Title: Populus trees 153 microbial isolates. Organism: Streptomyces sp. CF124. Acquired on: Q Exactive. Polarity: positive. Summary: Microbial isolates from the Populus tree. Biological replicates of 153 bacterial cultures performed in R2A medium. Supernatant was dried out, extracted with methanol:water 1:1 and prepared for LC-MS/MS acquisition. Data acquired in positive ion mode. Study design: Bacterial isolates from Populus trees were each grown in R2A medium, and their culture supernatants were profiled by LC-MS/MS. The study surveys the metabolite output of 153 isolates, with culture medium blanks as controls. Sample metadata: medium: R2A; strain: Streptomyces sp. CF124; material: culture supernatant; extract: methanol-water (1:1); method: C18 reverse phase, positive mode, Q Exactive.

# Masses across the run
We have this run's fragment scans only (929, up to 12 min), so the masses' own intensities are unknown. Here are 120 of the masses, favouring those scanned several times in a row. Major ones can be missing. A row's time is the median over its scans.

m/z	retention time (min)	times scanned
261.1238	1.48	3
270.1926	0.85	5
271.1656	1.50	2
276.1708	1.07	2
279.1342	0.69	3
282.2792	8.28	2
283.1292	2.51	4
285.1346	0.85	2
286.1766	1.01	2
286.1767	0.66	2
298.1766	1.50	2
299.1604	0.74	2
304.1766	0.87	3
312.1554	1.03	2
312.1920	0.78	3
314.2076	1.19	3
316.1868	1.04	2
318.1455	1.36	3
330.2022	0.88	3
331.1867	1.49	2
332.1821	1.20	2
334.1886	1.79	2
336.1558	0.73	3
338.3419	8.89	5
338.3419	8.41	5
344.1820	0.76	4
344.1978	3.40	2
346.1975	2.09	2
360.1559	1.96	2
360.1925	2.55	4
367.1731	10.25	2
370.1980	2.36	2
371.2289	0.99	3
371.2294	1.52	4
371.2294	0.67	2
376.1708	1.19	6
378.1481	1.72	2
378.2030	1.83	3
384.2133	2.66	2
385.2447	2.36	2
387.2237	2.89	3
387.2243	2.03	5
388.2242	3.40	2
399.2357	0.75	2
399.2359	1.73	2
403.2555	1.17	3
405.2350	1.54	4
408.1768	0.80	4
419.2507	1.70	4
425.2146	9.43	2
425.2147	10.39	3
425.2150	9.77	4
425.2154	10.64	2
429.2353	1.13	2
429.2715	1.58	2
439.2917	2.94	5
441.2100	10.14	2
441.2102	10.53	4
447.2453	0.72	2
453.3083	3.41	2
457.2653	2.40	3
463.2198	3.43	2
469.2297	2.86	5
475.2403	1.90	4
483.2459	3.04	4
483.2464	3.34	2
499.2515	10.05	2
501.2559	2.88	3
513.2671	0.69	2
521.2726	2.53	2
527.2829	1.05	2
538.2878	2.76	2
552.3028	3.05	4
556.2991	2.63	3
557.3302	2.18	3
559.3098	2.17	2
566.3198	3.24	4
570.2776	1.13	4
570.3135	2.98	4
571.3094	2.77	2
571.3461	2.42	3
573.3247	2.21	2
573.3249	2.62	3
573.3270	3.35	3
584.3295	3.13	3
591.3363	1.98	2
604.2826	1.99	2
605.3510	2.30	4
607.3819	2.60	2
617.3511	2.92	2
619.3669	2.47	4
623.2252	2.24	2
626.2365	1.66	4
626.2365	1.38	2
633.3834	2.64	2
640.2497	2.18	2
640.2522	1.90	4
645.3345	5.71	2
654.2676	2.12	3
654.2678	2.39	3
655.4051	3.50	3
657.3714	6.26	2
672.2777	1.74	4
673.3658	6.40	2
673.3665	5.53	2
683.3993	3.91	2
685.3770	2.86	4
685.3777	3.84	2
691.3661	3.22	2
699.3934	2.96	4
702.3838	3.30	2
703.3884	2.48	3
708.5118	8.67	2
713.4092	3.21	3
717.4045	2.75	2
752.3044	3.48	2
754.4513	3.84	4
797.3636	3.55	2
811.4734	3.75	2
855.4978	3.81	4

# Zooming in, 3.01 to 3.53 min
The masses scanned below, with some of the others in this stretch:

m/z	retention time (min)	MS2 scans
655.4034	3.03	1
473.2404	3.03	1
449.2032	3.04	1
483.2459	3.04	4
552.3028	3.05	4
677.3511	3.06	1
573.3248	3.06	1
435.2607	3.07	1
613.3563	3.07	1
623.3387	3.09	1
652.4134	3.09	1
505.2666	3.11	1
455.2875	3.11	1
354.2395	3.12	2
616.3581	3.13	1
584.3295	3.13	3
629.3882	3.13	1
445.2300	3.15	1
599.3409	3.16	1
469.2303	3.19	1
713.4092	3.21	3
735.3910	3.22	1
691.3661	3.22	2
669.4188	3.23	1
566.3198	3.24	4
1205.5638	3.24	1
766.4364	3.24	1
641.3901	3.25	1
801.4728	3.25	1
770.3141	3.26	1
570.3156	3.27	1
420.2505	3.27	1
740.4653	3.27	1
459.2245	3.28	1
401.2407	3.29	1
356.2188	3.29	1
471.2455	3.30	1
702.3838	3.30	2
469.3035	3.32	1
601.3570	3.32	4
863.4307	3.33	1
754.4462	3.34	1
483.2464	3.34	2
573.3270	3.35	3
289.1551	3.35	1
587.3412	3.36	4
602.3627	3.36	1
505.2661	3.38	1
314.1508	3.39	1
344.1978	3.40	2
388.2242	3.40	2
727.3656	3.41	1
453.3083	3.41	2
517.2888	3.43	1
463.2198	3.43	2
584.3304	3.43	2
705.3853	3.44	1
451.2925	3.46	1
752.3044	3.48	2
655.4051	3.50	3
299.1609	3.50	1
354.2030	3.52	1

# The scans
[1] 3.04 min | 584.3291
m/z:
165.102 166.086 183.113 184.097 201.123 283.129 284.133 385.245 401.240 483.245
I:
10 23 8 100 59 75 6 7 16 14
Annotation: C27H46N5O9+; most likely C27H45N5O9 as [M+H]+. No structure assigned.
Fragment ions: 165.102 = C9H13N2O+; 166.086 = C9H12NO2+; 183.113 = C9H15N2O2+; 184.097 = C9H14NO3+; 283.129 = C13H19N2O5+; 385.245 = C18H33N4O5+; 401.240 = C18H33N4O6+; 483.245 = C22H35N4O8+

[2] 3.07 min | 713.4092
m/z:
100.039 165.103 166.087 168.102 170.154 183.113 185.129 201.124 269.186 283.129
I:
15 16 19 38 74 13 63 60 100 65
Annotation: By mass alone: 170.154 C10H20NO+, 168.102 C9H14NO2+, 166.087 C9H12NO2+, 165.103 C9H13N2O+, 100.039 C4H6NO2+. Candidate ion formulas, none certain: C33H57N6O11+, score 0.22.

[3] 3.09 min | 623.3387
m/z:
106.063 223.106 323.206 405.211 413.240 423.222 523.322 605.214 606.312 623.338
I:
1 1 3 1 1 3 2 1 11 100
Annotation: Best ion formula, uncertain: C29H47N6O9+. This scan alone may not settle the call.

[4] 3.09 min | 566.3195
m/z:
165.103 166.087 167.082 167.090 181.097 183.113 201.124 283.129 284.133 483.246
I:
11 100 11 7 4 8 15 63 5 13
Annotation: Best ion formula, uncertain: C27H44N5O8+. This ion alone may not settle the call.
Fragment ions: 165.103 = C9H13N2O+; 166.087 = C9H12NO2+; 167.082 = C8H11N2O2+; 181.097 = C9H13N2O2+; 183.113 = C9H15N2O2+; 283.129 = C13H19N2O5+; 483.246 = C22H35N4O8+ (loss of C5H9N)

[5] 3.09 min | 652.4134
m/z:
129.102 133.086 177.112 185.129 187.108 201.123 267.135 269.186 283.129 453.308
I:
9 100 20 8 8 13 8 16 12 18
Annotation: [M+NH4]+ of C28H58O15, probably HO-PEG14-OH, OCCOCCOCCOCCOCCOCCOCCOCCOCCOCCOCCOCCOCCOCCO. This scan alone may not settle the call.
Fragment ions: 133.086 = C6H13O3+; 177.112 = C8H17O4+
Ranked candidates for C28H58O15 [M+NH4]+: HO-PEG14-OH, OCCOCCOCCOCCOCCOCCOCCOCCOCCOCCOCCOCCOCCOCCO: 0.77; not listed: 0.23

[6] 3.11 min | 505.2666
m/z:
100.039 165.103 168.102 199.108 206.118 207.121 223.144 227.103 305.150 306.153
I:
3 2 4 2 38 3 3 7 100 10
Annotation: Best ion formula, uncertain: C25H37N4O7+.
Fragment ions: 168.102 = C9H14NO2+; 206.118 = C12H16NO2+; 227.103 = C10H15N2O4+; 305.150 = C16H21N2O4+

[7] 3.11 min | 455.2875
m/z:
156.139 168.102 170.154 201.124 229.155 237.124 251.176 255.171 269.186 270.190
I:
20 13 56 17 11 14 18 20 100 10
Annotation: By mass alone: 170.154 C10H20NO+, 168.102 C9H14NO2+, 156.139 C9H18NO+. Candidate ion formulas, none certain: C22H39N4O6+, score 0.10.

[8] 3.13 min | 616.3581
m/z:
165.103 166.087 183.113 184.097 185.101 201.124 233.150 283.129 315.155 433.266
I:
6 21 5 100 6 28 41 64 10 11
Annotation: Best ion formula, uncertain: C28H50N5O10+. This scan alone may not settle the call.
Fragment ions: 165.103 = C9H13N2O+; 166.087 = C9H12NO2+; 183.113 = C9H15N2O2+; 184.097 = C9H14NO3+; 233.150 = C10H21N2O4+; 283.129 = C13H19N2O5+; 315.155 = C14H23N2O6+; 433.266 = C19H37N4O7+

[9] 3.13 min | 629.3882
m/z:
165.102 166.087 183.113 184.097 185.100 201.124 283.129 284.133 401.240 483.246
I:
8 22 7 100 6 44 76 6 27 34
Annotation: Candidate ion formulas, none certain: C29H53N6O9+, score 0.80. If right, neutral C29H52N6O9, [M+H]+. Under C29H53N6O9+: assigned ions: 483.246 C22H35N4O8+, 401.240 C18H33N4O6+, 283.129 C13H19N2O5+, 184.097 C9H14NO3+, 183.113 C9H15N2O2+, 166.087 C9H12NO2+, 165.102 C9H13N2O+.

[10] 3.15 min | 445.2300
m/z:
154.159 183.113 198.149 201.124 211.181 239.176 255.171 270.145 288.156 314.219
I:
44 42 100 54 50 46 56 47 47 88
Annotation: By mass alone: 154.159 C10H20N+.

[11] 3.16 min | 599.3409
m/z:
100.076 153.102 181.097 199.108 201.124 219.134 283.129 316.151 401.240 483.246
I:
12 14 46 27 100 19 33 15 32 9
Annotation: C27H47N6O9+; most likely C27H46N6O9 as [M+H]+. No structure assigned. Class: Macrolactams.
Fragment ions: 100.076 = C5H10NO+; 153.102 = C8H13N2O+; 181.097 = C9H13N2O2+; 199.108 = C9H15N2O3+; 219.134 = C9H19N2O4+; 283.129 = C13H19N2O5+; 316.151 = C13H22N3O6+; 401.240 = C18H33N4O6+; 483.246 = C22H35N4O8+
Ranked candidates for C27H46N6O9 [M+H]+: O=C1CCC(=O)N(O)CCCCCNC(=O)CCC(=O)N(O)CCCCCNC(=O)CCC(=O)N(O)CCCC=CN1 (in silico): 0.15; not listed: 0.85

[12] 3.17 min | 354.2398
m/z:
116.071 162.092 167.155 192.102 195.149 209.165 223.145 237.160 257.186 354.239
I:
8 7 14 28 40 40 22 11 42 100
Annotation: C18H32N3O4+; most likely C18H31N3O4 as [M+H]+. No structure assigned. Class: Carboxylic acids and derivatives.
Fragment ions: 116.071 = C5H10NO2+; 162.092 = C10H12NO+; 167.155 = C10H19N2+; 192.102 = C11H14NO2+; 195.149 = C11H19N2O+; 209.165 = C12H21N2O+; 223.145 = C12H19N2O2+; 237.160 = C13H21N2O2+; 257.186 = C13H25N2O3+ (loss of C5H7NO); 354.239 = precursor

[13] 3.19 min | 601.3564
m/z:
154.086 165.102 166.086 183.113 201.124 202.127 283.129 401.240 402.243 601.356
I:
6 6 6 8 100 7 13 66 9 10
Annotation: [M+H]+ of deferrioxamine E (C27H48N6O9); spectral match. O=C1CCC(=O)N(O)CCCCCNC(=O)CCC(=O)N(O)CCCCCNC(=O)CCC(=O)N(O)CCCCCN1.
Fragment ions: 154.086 = C8H12NO2+; 165.102 = C9H13N2O+; 166.086 = C9H12NO2+; 183.113 = C9H15N2O2+; 283.129 = C13H19N2O5+; 401.240 = C18H33N4O6+; 601.356 = precursor

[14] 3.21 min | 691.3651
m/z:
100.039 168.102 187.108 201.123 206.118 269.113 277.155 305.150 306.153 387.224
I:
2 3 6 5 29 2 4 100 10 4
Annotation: Best ion formula, uncertain: C33H51N6O10+.
Fragment ions: 187.108 = C8H15N2O3+; 206.118 = C12H16NO2+; 277.155 = C15H21N2O3+; 305.150 = C16H21N2O4+

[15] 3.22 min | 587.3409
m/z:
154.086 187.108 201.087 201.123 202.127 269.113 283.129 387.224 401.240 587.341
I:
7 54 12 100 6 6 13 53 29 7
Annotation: Neutral formula C26H46N6O9 ([M+H]+); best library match desmethylenylnocardamine, SMILES O=C1CCC(=O)N(O)CCCCCNC(=O)CCC(=O)N(O)CCCCNC(=O)CCC(=O)N(O)CCCCCN1.
Fragment ions: 154.086 = C8H12NO2+; 187.108 = C8H15N2O3+; 269.113 = C12H17N2O5+; 283.129 = C13H19N2O5+; 387.224 = C17H31N4O6+; 401.240 = C18H33N4O6+; 587.341 = precursor

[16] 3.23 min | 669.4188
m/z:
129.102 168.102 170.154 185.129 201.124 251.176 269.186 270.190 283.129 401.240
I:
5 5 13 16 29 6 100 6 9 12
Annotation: By mass alone: 170.154 C10H20NO+.

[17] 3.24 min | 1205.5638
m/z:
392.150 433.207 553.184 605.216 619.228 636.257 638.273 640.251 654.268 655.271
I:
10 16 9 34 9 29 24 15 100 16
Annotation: No confident match or formula.

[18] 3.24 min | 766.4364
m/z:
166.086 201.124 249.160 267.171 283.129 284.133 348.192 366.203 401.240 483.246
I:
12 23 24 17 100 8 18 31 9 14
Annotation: By mass alone: 166.086 C9H12NO2+.

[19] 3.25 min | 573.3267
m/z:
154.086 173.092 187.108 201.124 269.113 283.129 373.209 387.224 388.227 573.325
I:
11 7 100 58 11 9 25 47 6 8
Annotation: Tentative: 1,11,21-trihydroxy-1,6,11,16,21,26-hexazacyclohentriacontane-2,5,12,15,22,25-hexone (C25H44N6O9, [M+H]+), O=C1CCC(=O)N(O)CCCCCNC(=O)CCC(=O)N(O)CCCCNC(=O)CCC(=O)N(O)CCCCN1, or a close isomer. Compound class: Phenylpropanoids and polyketides > Macrolactams.
Fragment ions: 154.086 = C8H12NO2+; 187.108 = C8H15N2O3+; 269.113 = C12H17N2O5+; 283.129 = C13H19N2O5+; 373.209 = C16H29N4O6+; 387.224 = C17H31N4O6+; 573.325 = precursor

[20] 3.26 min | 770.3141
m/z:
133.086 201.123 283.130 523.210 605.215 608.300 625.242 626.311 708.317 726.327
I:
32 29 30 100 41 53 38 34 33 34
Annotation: By mass alone: 133.086 C6H13O3+. Possible markers: 133.086 (polyethylene glycol unit).

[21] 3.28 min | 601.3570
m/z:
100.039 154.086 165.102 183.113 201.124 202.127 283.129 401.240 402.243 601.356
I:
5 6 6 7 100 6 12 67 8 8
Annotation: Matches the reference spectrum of deferrioxamine E. Formula C27H48N6O9, ion [M+H]+, structure O=C1CCC(=O)N(O)CCCCCNC(=O)CCC(=O)N(O)CCCCCNC(=O)CCC(=O)N(O)CCCCCN1. Class: Macrolactams.
Fragment ions: 100.039 = C4H6NO2+; 154.086 = C8H12NO2+; 165.102 = C9H13N2O+; 183.113 = C9H15N2O2+; 283.129 = C13H19N2O5+; 401.240 = C18H33N4O6+; 601.356 = precursor

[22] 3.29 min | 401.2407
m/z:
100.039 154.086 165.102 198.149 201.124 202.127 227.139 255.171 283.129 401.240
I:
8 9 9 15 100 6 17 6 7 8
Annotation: Composition C18H33N4O6+; not identified further. Class: Macrolactams.
Fragment ions: 100.039 = C4H6NO2+; 154.086 = C8H12NO2+; 165.102 = C9H13N2O+; 198.149 = C11H20NO2+; 227.139 = C11H19N2O3+; 255.171 = C13H23N2O3+; 283.129 = C13H19N2O5+; 401.240 = precursor

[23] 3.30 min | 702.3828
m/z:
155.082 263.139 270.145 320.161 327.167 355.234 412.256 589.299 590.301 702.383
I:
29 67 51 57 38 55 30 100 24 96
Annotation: By mass alone: 155.082 C7H11N2O2+. Candidate ion formulas, none certain: C40H50F2N5O4+, score 0.46; C37H51F3N5O5+, score 0.21.

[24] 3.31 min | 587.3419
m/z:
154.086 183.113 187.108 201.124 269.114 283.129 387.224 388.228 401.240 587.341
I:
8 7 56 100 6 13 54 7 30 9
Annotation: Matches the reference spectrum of desmethylenylnocardamine. Formula C26H46N6O9, ion [M+H]+, structure O=C1CCC(=O)N(O)CCCCCNC(=O)CCC(=O)N(O)CCCCNC(=O)CCC(=O)N(O)CCCCCN1.
Fragment ions: 154.086 = C8H12NO2+; 183.113 = C9H15N2O2+; 187.108 = C8H15N2O3+; 269.114 = C12H17N2O5+; 283.129 = C13H19N2O5+; 387.224 = C17H31N4O6+; 401.240 = C18H33N4O6+; 587.341 = precursor

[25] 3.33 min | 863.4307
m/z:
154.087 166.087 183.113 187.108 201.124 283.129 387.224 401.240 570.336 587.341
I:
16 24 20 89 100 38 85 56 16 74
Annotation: By mass alone: 166.087 C9H12NO2+, 154.087 C8H12NO2+.

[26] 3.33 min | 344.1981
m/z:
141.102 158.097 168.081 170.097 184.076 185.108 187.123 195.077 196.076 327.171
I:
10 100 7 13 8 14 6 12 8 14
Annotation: C19H26N3O3+; most likely C19H25N3O3 as [M+H]+. No structure assigned. Class: Carboxylic acids and derivatives.
Fragment ions: 141.102 = C7H13N2O+; 158.097 = C11H12N+; 168.081 = C12H10N+; 170.097 = C12H12N+; 184.076 = C12H10NO+; 185.108 = C12H13N2+; 187.123 = C12H15N2+; 195.077 = C9H11N2O3+; 196.076 = C13H10NO+; 327.171 = C19H23N2O3+ (loss of NH3)
Ranked candidates for C19H25N3O3 [M+H]+: CCC(C)C(NC(=O)C1Cc2c([nH]c3ccccc23)C(C)N1)C(=O)O (in silico): 0.11; CC(C)CC(NC(=O)C1Cc2c([nH]c3ccccc23)C(C)N1)C(=O)O (in silico): 0.03; not listed: 0.86

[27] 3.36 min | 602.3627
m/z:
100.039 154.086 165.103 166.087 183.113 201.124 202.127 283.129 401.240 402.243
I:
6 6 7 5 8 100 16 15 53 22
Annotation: By mass alone: 166.087 C9H12NO2+, 165.103 C9H13N2O+, 154.086 C8H12NO2+, 100.039 C4H6NO2+.

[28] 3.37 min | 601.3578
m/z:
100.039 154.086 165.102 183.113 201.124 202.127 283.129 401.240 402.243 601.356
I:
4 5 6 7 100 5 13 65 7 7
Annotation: C27H48N6O9, seen as [M+H]+. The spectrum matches deferrioxamine E, C1CC(=O)NCCCCCN(O)C(=O)CCC(=O)NCCCCCN(O)C(=O)CCC(=O)NCCCCCN(O)C1=O (MSI level 2). Class: Macrolactams.
Fragment ions: 100.039 = C4H6NO2+; 154.086 = C8H12NO2+; 165.102 = C9H13N2O+; 183.113 = C9H15N2O2+; 283.129 = C13H19N2O5+; 401.240 = C18H33N4O6+; 601.356 = precursor

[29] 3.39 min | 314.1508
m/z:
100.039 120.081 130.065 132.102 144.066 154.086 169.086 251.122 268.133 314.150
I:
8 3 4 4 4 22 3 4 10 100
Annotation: By mass alone: 169.086 C9H13O3+, 154.086 C8H12NO2+, 144.066 C6H10NO3+, 132.102 C6H14NO2+, 130.065 C9H8N+, 120.081 C8H10N+, 100.039 C4H6NO2+. Possible markers: 130.065 (indole methylene). Candidate ion formulas, none certain: C17H20N3O3+, score 0.47.

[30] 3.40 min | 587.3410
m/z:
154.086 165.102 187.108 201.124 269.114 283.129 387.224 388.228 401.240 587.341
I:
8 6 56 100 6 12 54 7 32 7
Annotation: C26H46N6O9, seen as [M+H]+. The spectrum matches desmethylenylnocardamine, O=C1CCC(=O)N(O)CCCCCNC(=O)CCC(=O)N(O)CCCCNC(=O)CCC(=O)N(O)CCCCCN1 (MSI level 2). Belongs to Phenylpropanoids and polyketides / Macrolactams.
Fragment ions: 154.086 = C8H12NO2+; 165.102 = C9H13N2O+; 187.108 = C8H15N2O3+; 269.114 = C12H17N2O5+; 283.129 = C13H19N2O5+; 387.224 = C17H31N4O6+; 401.240 = C18H33N4O6+; 587.341 = precursor

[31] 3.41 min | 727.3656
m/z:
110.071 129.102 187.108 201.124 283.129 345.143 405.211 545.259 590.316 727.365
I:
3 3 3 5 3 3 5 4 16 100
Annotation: By mass alone: 129.102 C6H13N2O+, 110.071 C5H8N3+. Possible markers: 110.071 (histidine immonium).

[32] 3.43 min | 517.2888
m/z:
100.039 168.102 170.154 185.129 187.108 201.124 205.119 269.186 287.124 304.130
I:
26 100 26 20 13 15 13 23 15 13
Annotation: By mass alone: 170.154 C10H20NO+, 168.102 C9H14NO2+, 100.039 C4H6NO2+. Candidate ion formulas, none certain: C26H42N2NaO7+, score 0.14.

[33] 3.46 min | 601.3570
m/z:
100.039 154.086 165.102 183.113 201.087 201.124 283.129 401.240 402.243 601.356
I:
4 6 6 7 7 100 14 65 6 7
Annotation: deferrioxamine E, C27H48N6O9, [M+H]+, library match (level 2). SMILES O=C1CCC(=O)N(O)CCCCCNC(=O)CCC(=O)N(O)CCCCCNC(=O)CCC(=O)N(O)CCCCCN1. (Phenylpropanoids and polyketides / Macrolactams).
Fragment ions: 100.039 = C4H6NO2+; 154.086 = C8H12NO2+; 165.102 = C9H13N2O+; 183.113 = C9H15N2O2+; 283.129 = C13H19N2O5+; 401.240 = C18H33N4O6+; 601.356 = precursor

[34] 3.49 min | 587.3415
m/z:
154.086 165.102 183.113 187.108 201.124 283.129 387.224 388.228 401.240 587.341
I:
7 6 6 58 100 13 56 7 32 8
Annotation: desmethylenylnocardamine, C26H46N6O9, [M+H]+, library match (level 2). SMILES O=C1CCC(=O)N(O)CCCCCNC(=O)CCC(=O)N(O)CCCCNC(=O)CCC(=O)N(O)CCCCCN1. Compound class: Phenylpropanoids and polyketides / Macrolactams.
Fragment ions: 154.086 = C8H12NO2+; 165.102 = C9H13N2O+; 183.113 = C9H15N2O2+; 187.108 = C8H15N2O3+; 283.129 = C13H19N2O5+; 387.224 = C17H31N4O6+; 401.240 = C18H33N4O6+; 587.341 = precursor

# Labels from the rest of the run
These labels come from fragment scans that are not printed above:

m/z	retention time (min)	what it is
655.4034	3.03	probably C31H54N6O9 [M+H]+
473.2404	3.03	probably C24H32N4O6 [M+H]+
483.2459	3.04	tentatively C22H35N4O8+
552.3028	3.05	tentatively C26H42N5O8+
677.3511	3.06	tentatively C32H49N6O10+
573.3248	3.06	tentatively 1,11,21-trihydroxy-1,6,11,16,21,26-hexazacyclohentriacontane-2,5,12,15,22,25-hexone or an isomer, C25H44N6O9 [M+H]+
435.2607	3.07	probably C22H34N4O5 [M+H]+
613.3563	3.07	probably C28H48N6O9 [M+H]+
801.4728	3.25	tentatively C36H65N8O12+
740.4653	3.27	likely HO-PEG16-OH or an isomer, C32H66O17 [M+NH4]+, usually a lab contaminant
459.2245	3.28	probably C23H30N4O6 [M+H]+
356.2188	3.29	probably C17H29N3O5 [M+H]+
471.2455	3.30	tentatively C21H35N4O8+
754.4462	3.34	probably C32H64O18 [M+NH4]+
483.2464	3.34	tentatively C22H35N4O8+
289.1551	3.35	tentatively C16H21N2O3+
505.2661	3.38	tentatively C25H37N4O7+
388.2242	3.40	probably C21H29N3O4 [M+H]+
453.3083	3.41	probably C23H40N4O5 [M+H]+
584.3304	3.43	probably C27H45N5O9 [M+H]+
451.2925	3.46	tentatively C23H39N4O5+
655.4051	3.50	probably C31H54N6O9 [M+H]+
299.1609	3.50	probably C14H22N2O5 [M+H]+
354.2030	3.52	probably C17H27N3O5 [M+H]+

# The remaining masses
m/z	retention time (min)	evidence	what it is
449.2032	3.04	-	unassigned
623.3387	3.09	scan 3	tentatively C29H47N6O9+
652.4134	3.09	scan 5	likely HO-PEG14-OH, C28H58O15 [M+NH4]+, usually a lab contaminant
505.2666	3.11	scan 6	tentatively C25H37N4O7+
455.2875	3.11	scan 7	unassigned
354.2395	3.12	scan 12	probably C18H31N3O4 [M+H]+
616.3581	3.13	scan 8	tentatively C28H50N5O10+
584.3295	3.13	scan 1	probably C27H45N5O9 [M+H]+
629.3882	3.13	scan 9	unassigned
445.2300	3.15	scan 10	unassigned
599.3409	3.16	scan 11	probably C27H46N6O9 [M+H]+
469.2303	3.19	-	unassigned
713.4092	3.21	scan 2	unassigned
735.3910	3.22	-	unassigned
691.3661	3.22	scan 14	tentatively C33H51N6O10+
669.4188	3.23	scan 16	unassigned
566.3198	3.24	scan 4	tentatively C27H44N5O8+
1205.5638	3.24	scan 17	unassigned
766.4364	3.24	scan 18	unassigned
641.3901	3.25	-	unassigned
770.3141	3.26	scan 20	unassigned
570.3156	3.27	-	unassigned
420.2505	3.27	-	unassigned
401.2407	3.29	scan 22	C18H33N4O6+
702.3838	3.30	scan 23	unassigned
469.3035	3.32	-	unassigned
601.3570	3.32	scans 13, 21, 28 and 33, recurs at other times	putatively deferrioxamine E, C27H48N6O9 [M+H]+ (perhaps background, or a peak's tail)
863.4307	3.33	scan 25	unassigned
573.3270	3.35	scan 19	tentatively 1,11,21-trihydroxy-1,6,11,16,21,26-hexazacyclohentriacontane-2,5,12,15,22,25-hexone or an isomer, C25H44N6O9 [M+H]+
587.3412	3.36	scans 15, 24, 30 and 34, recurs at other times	putatively desmethylenylnocardamine, C26H46N6O9 [M+H]+ (perhaps background, or a peak's tail)
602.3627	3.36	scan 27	unassigned
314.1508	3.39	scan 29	unassigned
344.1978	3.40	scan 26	probably C19H25N3O3 [M+H]+
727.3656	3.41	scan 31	unassigned
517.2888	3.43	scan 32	unassigned
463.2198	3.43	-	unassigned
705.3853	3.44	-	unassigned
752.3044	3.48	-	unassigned